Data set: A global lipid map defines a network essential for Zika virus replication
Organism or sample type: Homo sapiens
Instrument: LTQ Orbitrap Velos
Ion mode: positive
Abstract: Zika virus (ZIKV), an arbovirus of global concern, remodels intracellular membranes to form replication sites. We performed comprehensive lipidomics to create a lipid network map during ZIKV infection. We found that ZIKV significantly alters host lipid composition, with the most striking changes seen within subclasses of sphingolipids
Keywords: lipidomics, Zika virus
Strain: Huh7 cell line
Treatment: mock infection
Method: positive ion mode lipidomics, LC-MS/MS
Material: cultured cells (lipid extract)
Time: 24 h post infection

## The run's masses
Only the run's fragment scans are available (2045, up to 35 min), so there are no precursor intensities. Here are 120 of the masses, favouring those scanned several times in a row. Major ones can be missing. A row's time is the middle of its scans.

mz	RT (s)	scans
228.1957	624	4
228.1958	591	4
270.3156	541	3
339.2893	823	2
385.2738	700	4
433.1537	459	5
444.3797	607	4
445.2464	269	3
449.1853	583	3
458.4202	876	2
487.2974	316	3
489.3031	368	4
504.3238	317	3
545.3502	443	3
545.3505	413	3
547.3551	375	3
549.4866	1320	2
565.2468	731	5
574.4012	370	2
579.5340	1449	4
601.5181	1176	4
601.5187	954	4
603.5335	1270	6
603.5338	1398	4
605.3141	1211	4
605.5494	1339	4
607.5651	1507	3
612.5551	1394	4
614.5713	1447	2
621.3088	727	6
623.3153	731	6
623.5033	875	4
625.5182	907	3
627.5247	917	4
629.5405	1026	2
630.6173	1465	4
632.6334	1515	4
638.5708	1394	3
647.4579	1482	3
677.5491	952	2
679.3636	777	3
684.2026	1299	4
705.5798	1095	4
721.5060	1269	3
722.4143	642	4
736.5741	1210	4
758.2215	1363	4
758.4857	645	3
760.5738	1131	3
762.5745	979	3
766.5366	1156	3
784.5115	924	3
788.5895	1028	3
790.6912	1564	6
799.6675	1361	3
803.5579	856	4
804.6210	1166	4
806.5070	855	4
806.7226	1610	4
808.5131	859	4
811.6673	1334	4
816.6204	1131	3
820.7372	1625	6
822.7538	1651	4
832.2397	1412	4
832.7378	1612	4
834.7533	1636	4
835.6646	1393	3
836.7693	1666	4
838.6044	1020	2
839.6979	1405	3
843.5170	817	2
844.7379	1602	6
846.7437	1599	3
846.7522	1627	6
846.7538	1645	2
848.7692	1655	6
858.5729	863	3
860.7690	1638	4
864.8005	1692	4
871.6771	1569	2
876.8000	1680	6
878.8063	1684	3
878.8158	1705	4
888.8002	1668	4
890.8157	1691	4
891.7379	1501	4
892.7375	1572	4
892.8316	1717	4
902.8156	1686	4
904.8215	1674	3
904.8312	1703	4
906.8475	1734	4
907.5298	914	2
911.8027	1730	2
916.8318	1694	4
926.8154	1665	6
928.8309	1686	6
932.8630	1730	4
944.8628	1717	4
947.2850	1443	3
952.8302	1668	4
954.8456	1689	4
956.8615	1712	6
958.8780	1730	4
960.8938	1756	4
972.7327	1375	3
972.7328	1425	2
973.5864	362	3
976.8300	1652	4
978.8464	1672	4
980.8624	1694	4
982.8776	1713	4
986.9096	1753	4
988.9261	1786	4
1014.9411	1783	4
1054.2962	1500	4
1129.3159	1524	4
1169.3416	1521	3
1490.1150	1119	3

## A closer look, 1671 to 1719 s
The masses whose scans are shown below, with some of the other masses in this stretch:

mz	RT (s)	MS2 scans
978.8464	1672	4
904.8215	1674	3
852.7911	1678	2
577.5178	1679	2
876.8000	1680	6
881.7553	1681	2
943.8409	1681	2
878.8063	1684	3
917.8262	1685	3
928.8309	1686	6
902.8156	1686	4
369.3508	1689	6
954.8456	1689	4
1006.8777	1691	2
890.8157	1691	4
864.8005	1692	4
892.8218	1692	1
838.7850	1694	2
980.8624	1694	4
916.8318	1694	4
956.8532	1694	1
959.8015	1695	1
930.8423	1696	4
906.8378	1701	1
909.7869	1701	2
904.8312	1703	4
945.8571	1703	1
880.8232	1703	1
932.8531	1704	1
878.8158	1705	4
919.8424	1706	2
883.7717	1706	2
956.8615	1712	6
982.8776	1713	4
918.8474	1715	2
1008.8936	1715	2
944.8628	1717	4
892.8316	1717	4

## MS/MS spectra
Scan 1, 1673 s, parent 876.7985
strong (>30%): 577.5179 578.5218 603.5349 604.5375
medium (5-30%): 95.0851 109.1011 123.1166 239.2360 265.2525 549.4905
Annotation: Lipid: TG 52:2 (C55H102O6, [M+NH4]+). Sum composition; the individual chains are not resolved.
Annotated peaks:
95.0851 C7H11+
109.1011 C8H13+
123.1166 C9H15+
239.2360 C16H31O+
265.2525 C18H33O+
577.5179 C37H69O4+
603.5349 C39H71O4+

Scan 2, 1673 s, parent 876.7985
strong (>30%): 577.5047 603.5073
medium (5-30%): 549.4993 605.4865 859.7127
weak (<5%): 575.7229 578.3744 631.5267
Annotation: The ion is C55H106NO6+. A better scan would help confirm this. Confidence 0.93.
Annotated peaks:
577.5047 C36H67NO4+•

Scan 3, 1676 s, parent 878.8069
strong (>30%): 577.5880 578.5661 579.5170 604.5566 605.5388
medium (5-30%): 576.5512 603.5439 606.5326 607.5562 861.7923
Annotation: Best ion formula, uncertain: C55H106NO6+. The selected precursor is its M+2 isotope peak.

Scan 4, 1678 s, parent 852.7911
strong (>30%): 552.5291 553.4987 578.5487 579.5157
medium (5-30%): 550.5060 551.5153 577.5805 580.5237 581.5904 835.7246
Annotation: Best ion formula, uncertain: C53H104NO6+. The selected precursor is its M+2 isotope peak.

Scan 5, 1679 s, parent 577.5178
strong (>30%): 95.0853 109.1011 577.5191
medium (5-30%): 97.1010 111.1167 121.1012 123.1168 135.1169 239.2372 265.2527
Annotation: The ion is C37H69O4+. Confidence 1.00. Likely class: Glycerolipids.
Annotated peaks:
95.0853 C7H11+
97.1010 C7H13+
109.1011 C8H13+
111.1167 C8H15+
121.1012 C9H13+
123.1168 C9H15+
135.1169 C10H15+
239.2372 C16H31O+
265.2527 C18H33O+
577.5191 C37H69O4+ (precursor)

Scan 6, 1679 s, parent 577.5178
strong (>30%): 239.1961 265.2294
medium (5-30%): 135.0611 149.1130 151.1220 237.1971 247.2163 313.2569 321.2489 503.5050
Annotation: The ion is C37H69O4+. A better scan would help confirm this. Some main peaks are unassigned, so the spectrum may be mixed.

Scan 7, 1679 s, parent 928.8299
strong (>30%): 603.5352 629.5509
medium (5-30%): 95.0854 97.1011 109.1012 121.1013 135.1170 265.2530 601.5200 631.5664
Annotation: triacylglycerol; TG 56:4; C59H106O6; [M+NH4]+.
Annotated peaks:
95.0854 C7H11+
97.1011 C7H13+
109.1012 C8H13+
121.1013 C9H13+
135.1170 C10H15+
265.2530 C18H33O+
601.5200 C39H69O4+
603.5352 C39H71O4+
629.5509 C41H73O4+
631.5664 C41H75O4+

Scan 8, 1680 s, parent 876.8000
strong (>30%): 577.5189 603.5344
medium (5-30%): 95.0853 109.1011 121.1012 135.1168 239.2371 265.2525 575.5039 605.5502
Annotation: [M+NH4]+ of TG 52:2, C55H102O6 (rule-based lipid annotation).
Annotated peaks:
95.0853 C7H11+
109.1011 C8H13+
121.1012 C9H13+
135.1168 C10H15+
239.2371 C16H31O+
265.2525 C18H33O+
575.5039 C37H67O4+
577.5189 C37H69O4+
603.5344 C39H71O4+
605.5502 C39H73O4+

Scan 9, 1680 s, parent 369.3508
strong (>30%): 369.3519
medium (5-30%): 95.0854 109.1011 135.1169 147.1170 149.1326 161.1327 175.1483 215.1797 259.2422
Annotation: The ion is C27H45+. Confidence 1.00.
Annotated peaks:
95.0854 C7H11+
109.1011 C8H13+
135.1169 C10H15+
147.1170 C11H15+
149.1326 C11H17+
161.1327 C12H17+
175.1483 C13H19+
215.1797 C16H23+
259.2422 C19H31+
369.3519 C27H45+ (precursor)

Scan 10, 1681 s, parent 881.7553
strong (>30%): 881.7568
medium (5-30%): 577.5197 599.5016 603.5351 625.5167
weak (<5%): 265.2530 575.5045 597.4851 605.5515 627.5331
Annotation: Elutes with scan 1, and the two masses fit one molecule, C55H102O6, as [M+NH4]+ there and [M+Na]+ here. The ion is then C55H102NaO6+.
Annotated peaks:
265.2530 C18H33O+
575.5045 C37H67O4+
577.5197 C37H69O4+
597.4851 C37H66NaO4+
605.5515 C39H73O4+
625.5167 C39H70NaO4+
881.7568 C55H102NaO6+ (precursor)

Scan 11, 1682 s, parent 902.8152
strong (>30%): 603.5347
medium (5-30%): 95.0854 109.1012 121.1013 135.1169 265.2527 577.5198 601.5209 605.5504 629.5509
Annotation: Lipid: TG 54:3 (C57H104O6, [M+NH4]+). Only the total of carbons and double bonds is known.
Annotated peaks:
95.0854 C7H11+
109.1012 C8H13+
121.1013 C9H13+
135.1169 C10H15+
265.2527 C18H33O+
577.5198 C37H69O4+
601.5209 C39H69O4+
603.5347 C39H71O4+
605.5504 C39H73O4+
629.5509 C41H73O4+

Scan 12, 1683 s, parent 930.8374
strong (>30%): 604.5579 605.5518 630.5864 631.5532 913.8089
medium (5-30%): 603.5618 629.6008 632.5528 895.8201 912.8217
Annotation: Best ion formula, uncertain: C59H110NO6+. The selected precursor is its M+2 isotope peak.

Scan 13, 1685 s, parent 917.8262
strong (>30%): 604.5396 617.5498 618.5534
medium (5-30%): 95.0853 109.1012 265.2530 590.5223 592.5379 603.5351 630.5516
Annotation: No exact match. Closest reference: TG 53:3 ([M+NH4]+ 888.8015), shifted by +29.0265 (+CH3N). 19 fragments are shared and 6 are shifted. That gives C57H105NO6 ([M+NH4]+). The scaffold is a hypothesis.
Annotated peaks:
95.0853 C7H11+
109.1012 C8H13+
265.2530 C18H33O+
603.5351 C39H71O4+
617.5498 C40H73O4+

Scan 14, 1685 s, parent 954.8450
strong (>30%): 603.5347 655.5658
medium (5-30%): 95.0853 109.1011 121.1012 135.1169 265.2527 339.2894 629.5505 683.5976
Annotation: Level 3: TG 58:5 | C61H108O6 | [M+NH4]+.
Annotated peaks:
95.0853 C7H11+
109.1011 C8H13+
121.1012 C9H13+
135.1169 C10H15+
265.2527 C18H33O+
339.2894 C21H39O3+
603.5347 C39H71O4+
629.5505 C41H73O4+
655.5658 C43H75O4+
683.5976 C45H79O4+

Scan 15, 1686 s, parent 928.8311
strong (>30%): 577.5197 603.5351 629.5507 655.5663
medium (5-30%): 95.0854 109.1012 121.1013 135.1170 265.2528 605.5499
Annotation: triacylglycerol; TG 56:4; C59H106O6; [M+NH4]+.
Annotated peaks:
95.0854 C7H11+
109.1012 C8H13+
121.1013 C9H13+
135.1170 C10H15+
265.2528 C18H33O+
577.5197 C37H69O4+
603.5351 C39H71O4+
605.5499 C39H73O4+
629.5507 C41H73O4+
655.5663 C43H75O4+

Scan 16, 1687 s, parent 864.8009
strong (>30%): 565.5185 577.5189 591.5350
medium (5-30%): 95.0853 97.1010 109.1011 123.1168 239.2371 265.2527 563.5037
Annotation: [M+NH4]+ of TG 51:1, C54H102O6 (rule-based lipid annotation).
Annotated peaks:
95.0853 C7H11+
97.1010 C7H13+
109.1011 C8H13+
123.1168 C9H15+
239.2371 C16H31O+
265.2527 C18H33O+
563.5037 C36H67O4+
565.5185 C36H69O4+
577.5189 C37H69O4+
591.5350 C38H71O4+

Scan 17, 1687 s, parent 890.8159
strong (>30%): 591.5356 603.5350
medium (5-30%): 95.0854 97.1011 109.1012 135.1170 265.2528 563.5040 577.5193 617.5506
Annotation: [M+NH4]+ of TG 53:2, C56H104O6 (rule-based lipid annotation).
Annotated peaks:
95.0854 C7H11+
97.1011 C7H13+
109.1012 C8H13+
135.1170 C10H15+
265.2528 C18H33O+
563.5040 C36H67O4+
577.5193 C37H69O4+
591.5356 C38H71O4+
603.5350 C39H71O4+
617.5506 C40H73O4+

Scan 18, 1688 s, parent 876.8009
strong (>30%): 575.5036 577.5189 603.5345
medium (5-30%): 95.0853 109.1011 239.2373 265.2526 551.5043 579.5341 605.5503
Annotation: Lipid: TG 52:2 (C55H102O6, [M+NH4]+). Only the total of carbons and double bonds is known.
Annotated peaks:
95.0853 C7H11+
109.1011 C8H13+
239.2373 C16H31O+
265.2526 C18H33O+
551.5043 C35H67O4+
575.5036 C37H67O4+
577.5189 C37H69O4+
579.5341 C37H71O4+
603.5345 C39H71O4+
605.5503 C39H73O4+

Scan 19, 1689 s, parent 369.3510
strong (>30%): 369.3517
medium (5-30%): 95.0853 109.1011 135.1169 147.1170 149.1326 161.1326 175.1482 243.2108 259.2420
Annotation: The ion is C27H45+. Confidence 1.00.
Annotated peaks:
95.0853 C7H11+
109.1011 C8H13+
135.1169 C10H15+
147.1170 C11H15+
149.1326 C11H17+
161.1326 C12H17+
175.1482 C13H19+
243.2108 C18H27+
259.2420 C19H31+
369.3517 C27H45+ (precursor)

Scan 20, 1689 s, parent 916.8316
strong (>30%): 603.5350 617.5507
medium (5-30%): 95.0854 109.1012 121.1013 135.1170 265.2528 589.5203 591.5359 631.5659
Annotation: [M+NH4]+ of TG 55:3, C58H106O6 (rule-based lipid annotation).
Annotated peaks:
95.0854 C7H11+
109.1012 C8H13+
121.1013 C9H13+
135.1170 C10H15+
265.2528 C18H33O+
589.5203 C38H69O4+
591.5359 C38H71O4+
603.5350 C39H71O4+
617.5507 C40H73O4+
631.5659 C41H75O4+

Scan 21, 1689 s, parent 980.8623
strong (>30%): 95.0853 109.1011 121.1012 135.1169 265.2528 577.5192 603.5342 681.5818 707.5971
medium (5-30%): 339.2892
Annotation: triacylglycerol; TG 60:6; C63H110O6; [M+NH4]+.
Annotated peaks:
95.0853 C7H11+
109.1011 C8H13+
121.1012 C9H13+
135.1169 C10H15+
265.2528 C18H33O+
339.2892 C21H39O3+
577.5192 C37H69O4+
603.5342 C39H71O4+
681.5818 C45H77O4+
707.5971 C47H79O4+

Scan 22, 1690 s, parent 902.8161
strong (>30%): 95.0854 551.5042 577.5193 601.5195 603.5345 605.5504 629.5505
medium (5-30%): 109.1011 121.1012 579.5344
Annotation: triacylglycerol; TG 54:3; C57H104O6; [M+NH4]+.
Annotated peaks:
95.0854 C7H11+
109.1011 C8H13+
121.1012 C9H13+
551.5042 C35H67O4+
577.5193 C37H69O4+
579.5344 C37H71O4+
601.5195 C39H69O4+
603.5345 C39H71O4+
605.5504 C39H73O4+
629.5505 C41H73O4+

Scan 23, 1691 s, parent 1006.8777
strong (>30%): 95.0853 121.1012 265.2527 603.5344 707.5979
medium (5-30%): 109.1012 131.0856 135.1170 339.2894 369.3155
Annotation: [M+NH4]+ of TG 62:7, C65H112O6 (rule-based lipid annotation).
Annotated peaks:
95.0853 C7H11+
109.1012 C8H13+
121.1012 C9H13+
131.0856 C10H11+
135.1170 C10H15+
265.2527 C18H33O+
339.2894 C21H39O3+
369.3155 C26H41O+
603.5344 C39H71O4+
707.5979 C47H79O4+

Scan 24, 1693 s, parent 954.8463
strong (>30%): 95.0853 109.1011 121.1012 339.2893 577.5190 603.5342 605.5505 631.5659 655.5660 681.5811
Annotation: triacylglycerol; TG 58:5; C61H108O6; [M+NH4]+.
Annotated peaks:
95.0853 C7H11+
109.1011 C8H13+
121.1012 C9H13+
339.2893 C21H39O3+
577.5190 C37H69O4+
603.5342 C39H71O4+
605.5505 C39H73O4+
631.5659 C41H75O4+
655.5660 C43H75O4+
681.5811 C45H77O4+

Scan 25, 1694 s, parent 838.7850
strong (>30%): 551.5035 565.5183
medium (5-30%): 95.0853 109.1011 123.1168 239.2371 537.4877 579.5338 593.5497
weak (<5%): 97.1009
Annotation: triacylglycerol; TG 49:0; C52H100O6; [M+NH4]+.
Annotated peaks:
95.0853 C7H11+
97.1009 C7H13+
109.1011 C8H13+
123.1168 C9H15+
239.2371 C16H31O+
537.4877 C34H65O4+
551.5035 C35H67O4+
565.5183 C36H69O4+
579.5338 C37H71O4+
593.5497 C38H73O4+

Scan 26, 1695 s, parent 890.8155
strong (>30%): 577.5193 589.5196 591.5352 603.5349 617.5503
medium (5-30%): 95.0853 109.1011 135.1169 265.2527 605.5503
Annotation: triacylglycerol; TG 53:2; C56H104O6; [M+NH4]+.
Annotated peaks:
95.0853 C7H11+
109.1011 C8H13+
135.1169 C10H15+
265.2527 C18H33O+
577.5193 C37H69O4+
589.5196 C38H69O4+
591.5352 C38H71O4+
603.5349 C39H71O4+
605.5503 C39H73O4+
617.5503 C40H73O4+

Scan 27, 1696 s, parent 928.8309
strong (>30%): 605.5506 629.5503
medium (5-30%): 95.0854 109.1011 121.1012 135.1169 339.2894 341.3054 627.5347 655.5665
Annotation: Level 3: TG 56:4 | C59H106O6 | [M+NH4]+.
Annotated peaks:
95.0854 C7H11+
109.1011 C8H13+
121.1012 C9H13+
135.1169 C10H15+
339.2894 C21H39O3+
341.3054 C21H41O3+
605.5506 C39H73O4+
627.5347 C41H71O4+
629.5503 C41H73O4+
655.5665 C43H75O4+

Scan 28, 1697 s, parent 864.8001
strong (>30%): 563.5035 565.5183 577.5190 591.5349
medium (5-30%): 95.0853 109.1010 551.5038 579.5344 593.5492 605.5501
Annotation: [M+NH4]+ of TG 51:1, C54H102O6 (rule-based lipid annotation). Sum composition; the individual chains are not resolved.
Annotated peaks:
95.0853 C7H11+
109.1010 C8H13+
551.5038 C35H67O4+
563.5035 C36H67O4+
565.5183 C36H69O4+
577.5190 C37H69O4+
579.5344 C37H71O4+
591.5349 C38H71O4+
593.5492 C38H73O4+
605.5501 C39H73O4+

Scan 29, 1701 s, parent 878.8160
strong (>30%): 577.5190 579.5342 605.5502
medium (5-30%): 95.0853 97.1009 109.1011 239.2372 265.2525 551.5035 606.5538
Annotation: Level 3: TG 52:1 | C55H104O6 | [M+NH4]+.
Annotated peaks:
95.0853 C7H11+
97.1009 C7H13+
109.1011 C8H13+
239.2372 C16H31O+
265.2525 C18H33O+
551.5035 C35H67O4+
577.5190 C37H69O4+
579.5342 C37H71O4+
605.5502 C39H73O4+

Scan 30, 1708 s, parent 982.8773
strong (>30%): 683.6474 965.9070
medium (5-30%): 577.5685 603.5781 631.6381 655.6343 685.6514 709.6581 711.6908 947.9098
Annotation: The ion is C63H116NO6+. A better scan would help confirm this. Some main peaks are unassigned, so the spectrum may be mixed.

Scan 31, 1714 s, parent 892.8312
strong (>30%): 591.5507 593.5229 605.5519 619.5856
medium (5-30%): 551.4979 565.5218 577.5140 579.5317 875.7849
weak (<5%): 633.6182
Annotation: triacylglycerol; TG 53:1; C56H106O6; [M+NH4]+.
Annotated peaks:
605.5519 C39H73O4+
633.6182 C42H81O3+

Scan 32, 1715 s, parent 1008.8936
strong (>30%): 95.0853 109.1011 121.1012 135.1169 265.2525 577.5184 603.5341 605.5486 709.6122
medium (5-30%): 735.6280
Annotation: Level 3: TG 62:6 | C65H114O6 | [M+NH4]+.
Annotated peaks:
95.0853 C7H11+
109.1011 C8H13+
121.1012 C9H13+
135.1169 C10H15+
265.2525 C18H33O+
577.5184 C37H69O4+
603.5341 C39H71O4+
605.5486 C39H73O4+
709.6122 C47H81O4+
735.6280 C49H83O4+

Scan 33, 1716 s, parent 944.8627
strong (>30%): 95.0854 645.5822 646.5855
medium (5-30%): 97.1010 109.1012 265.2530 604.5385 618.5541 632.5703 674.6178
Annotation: Level 3: TG 57:3 | C60H110O6 | [M+NH4]+.
Annotated peaks:
95.0854 C7H11+
97.1010 C7H13+
109.1012 C8H13+
265.2530 C18H33O+
645.5822 C42H77O4+
674.6178 C44H82O4+•

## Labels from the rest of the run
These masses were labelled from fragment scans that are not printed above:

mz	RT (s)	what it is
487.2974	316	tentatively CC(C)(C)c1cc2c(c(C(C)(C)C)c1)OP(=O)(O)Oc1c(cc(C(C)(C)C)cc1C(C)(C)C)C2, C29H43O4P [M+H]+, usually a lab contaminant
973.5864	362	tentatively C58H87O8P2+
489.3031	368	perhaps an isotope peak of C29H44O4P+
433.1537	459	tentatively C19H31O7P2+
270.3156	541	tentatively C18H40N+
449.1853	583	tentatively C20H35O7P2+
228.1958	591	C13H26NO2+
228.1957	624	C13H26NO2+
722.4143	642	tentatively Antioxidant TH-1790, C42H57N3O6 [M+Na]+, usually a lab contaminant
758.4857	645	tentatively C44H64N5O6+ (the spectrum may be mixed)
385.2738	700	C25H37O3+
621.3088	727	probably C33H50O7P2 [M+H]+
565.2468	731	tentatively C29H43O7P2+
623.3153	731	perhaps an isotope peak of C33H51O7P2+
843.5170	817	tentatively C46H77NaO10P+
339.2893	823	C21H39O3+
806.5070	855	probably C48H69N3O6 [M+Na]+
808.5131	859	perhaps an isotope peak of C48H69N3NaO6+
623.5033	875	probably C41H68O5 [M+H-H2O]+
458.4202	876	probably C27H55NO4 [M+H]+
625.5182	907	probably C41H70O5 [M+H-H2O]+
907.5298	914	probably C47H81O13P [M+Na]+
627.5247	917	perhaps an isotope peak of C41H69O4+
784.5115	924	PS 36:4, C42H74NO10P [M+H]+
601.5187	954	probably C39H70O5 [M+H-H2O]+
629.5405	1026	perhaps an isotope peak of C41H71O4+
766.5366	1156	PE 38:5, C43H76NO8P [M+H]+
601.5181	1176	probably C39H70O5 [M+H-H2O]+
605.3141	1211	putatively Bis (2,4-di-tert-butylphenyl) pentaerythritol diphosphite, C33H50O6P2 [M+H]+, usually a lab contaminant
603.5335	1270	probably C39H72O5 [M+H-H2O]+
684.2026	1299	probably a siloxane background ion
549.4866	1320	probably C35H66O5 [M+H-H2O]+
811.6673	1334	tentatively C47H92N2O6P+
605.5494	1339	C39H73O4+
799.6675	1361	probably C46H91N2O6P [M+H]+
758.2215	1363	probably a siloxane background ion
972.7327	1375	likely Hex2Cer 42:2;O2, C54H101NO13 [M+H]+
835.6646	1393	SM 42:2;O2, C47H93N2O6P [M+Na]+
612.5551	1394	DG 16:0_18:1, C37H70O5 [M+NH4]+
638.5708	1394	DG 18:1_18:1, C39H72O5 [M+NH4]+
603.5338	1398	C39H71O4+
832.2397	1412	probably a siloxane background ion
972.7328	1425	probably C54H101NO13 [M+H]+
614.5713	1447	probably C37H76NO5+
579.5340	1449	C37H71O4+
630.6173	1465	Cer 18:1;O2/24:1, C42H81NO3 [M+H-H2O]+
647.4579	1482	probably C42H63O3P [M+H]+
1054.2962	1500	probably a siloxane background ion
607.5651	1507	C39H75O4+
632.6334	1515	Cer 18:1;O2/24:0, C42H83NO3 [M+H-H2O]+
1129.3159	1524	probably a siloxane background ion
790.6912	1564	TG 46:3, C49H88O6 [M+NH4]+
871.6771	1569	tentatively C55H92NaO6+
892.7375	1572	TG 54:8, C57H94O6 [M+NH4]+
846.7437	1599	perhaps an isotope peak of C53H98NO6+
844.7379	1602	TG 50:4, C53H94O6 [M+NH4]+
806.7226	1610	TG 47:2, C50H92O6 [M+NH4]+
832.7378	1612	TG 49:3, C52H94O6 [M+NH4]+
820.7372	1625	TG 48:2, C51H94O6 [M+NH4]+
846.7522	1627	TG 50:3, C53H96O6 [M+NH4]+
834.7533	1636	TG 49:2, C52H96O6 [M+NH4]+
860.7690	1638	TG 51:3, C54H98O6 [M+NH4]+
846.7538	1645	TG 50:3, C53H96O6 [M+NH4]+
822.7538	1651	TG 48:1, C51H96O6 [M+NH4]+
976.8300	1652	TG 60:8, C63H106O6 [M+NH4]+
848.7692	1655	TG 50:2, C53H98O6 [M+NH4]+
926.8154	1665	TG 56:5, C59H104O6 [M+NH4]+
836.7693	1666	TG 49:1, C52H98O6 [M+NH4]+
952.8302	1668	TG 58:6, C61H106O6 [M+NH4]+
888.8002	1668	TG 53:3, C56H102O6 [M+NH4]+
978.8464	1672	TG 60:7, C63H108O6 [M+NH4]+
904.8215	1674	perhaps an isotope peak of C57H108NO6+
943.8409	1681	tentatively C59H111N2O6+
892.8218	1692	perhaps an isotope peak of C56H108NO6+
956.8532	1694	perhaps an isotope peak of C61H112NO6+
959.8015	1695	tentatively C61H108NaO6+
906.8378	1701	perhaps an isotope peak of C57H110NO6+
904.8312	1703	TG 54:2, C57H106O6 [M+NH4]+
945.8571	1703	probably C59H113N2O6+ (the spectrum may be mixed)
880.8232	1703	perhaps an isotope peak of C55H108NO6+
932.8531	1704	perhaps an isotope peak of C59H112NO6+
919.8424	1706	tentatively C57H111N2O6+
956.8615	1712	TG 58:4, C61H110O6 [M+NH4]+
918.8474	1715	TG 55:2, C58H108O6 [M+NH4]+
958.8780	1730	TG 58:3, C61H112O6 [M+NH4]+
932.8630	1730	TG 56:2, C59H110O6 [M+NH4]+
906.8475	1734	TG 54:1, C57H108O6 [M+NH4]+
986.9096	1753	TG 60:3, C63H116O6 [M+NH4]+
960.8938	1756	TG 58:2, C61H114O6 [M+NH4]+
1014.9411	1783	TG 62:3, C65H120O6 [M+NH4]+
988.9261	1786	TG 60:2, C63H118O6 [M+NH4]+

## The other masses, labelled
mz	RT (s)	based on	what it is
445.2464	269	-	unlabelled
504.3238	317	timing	probably [M+NH4]+ of the molecule that gives 487.2974 (C29H43O4P), usually a lab contaminant
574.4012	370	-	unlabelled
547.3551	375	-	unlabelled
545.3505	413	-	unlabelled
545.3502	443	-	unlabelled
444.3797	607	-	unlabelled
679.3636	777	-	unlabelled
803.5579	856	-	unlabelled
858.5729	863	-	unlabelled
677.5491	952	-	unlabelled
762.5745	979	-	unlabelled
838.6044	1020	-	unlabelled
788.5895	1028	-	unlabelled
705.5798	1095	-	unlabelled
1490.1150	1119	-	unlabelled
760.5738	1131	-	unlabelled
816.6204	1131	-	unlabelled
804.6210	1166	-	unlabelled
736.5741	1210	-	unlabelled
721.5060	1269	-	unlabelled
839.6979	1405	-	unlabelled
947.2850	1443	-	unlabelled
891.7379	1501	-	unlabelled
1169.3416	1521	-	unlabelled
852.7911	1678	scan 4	perhaps an isotope peak of C53H104NO6+
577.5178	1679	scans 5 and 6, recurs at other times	C37H69O4+ (perhaps background, or a peak's tail)
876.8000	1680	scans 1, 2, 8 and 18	TG 52:2, C55H102O6 [M+NH4]+
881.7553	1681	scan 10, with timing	probably [M+Na]+ of the molecule that gives 876.8000 (TG 52:2)
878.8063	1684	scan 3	perhaps an isotope peak of C55H106NO6+
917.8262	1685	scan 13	probably C57H105NO6 [M+NH4]+
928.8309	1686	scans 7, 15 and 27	TG 56:4, C59H106O6 [M+NH4]+
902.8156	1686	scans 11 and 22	TG 54:3, C57H104O6 [M+NH4]+
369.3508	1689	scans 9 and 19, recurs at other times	C27H45+ (perhaps background, or a peak's tail)
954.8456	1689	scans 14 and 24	TG 58:5, C61H108O6 [M+NH4]+
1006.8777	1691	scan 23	TG 62:7, C65H112O6 [M+NH4]+
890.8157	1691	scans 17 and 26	TG 53:2, C56H104O6 [M+NH4]+
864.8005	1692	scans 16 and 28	TG 51:1, C54H102O6 [M+NH4]+
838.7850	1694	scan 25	TG 49:0, C52H100O6 [M+NH4]+
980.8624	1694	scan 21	TG 60:6, C63H110O6 [M+NH4]+
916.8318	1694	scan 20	TG 55:3, C58H106O6 [M+NH4]+
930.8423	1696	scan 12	perhaps an isotope peak of C59H110NO6+
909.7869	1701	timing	probably [M+Na]+ of the molecule that gives 904.8312 (TG 54:2)
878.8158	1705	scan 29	TG 52:1, C55H104O6 [M+NH4]+
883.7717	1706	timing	probably [M+Na]+ of the molecule that gives 878.8158 (TG 52:1)
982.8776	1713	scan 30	probably C63H116NO6+ (the spectrum may be mixed)
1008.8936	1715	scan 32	TG 62:6, C65H114O6 [M+NH4]+
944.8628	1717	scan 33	TG 57:3, C60H110O6 [M+NH4]+
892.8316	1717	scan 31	TG 53:1, C56H106O6 [M+NH4]+
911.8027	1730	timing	probably [M+Na]+ of the molecule that gives 906.8475 (TG 54:1)

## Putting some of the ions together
- At 316 s, 2 masses probably come from one molecule, tentatively CC(C)(C)c1cc2c(c(C(C)(C)C)c1)OP(=O)(O)Oc1c(cc(C(C)(C)C)cc1C(C)(C)C)C2 (C29H43O4P), usually a lab contaminant: 487.2974 [M+H]+ and 504.3238 [M+NH4]+.
- At 1680 s, 2 masses probably come from one molecule, TG 52:2 (C55H102O6): 876.8000 [M+NH4]+ and 881.7553 [M+Na]+.
- At 1703 s, 2 masses probably come from one molecule, TG 54:2 (C57H106O6): 904.8312 [M+NH4]+ and 909.7869 [M+Na]+.
- At 1705 s, 2 masses probably come from one molecule, TG 52:1 (C55H104O6): 878.8158 [M+NH4]+ and 883.7717 [M+Na]+.
- At 1734 s, 2 masses probably come from one molecule, TG 54:1 (C57H108O6): 906.8475 [M+NH4]+ and 911.8027 [M+Na]+.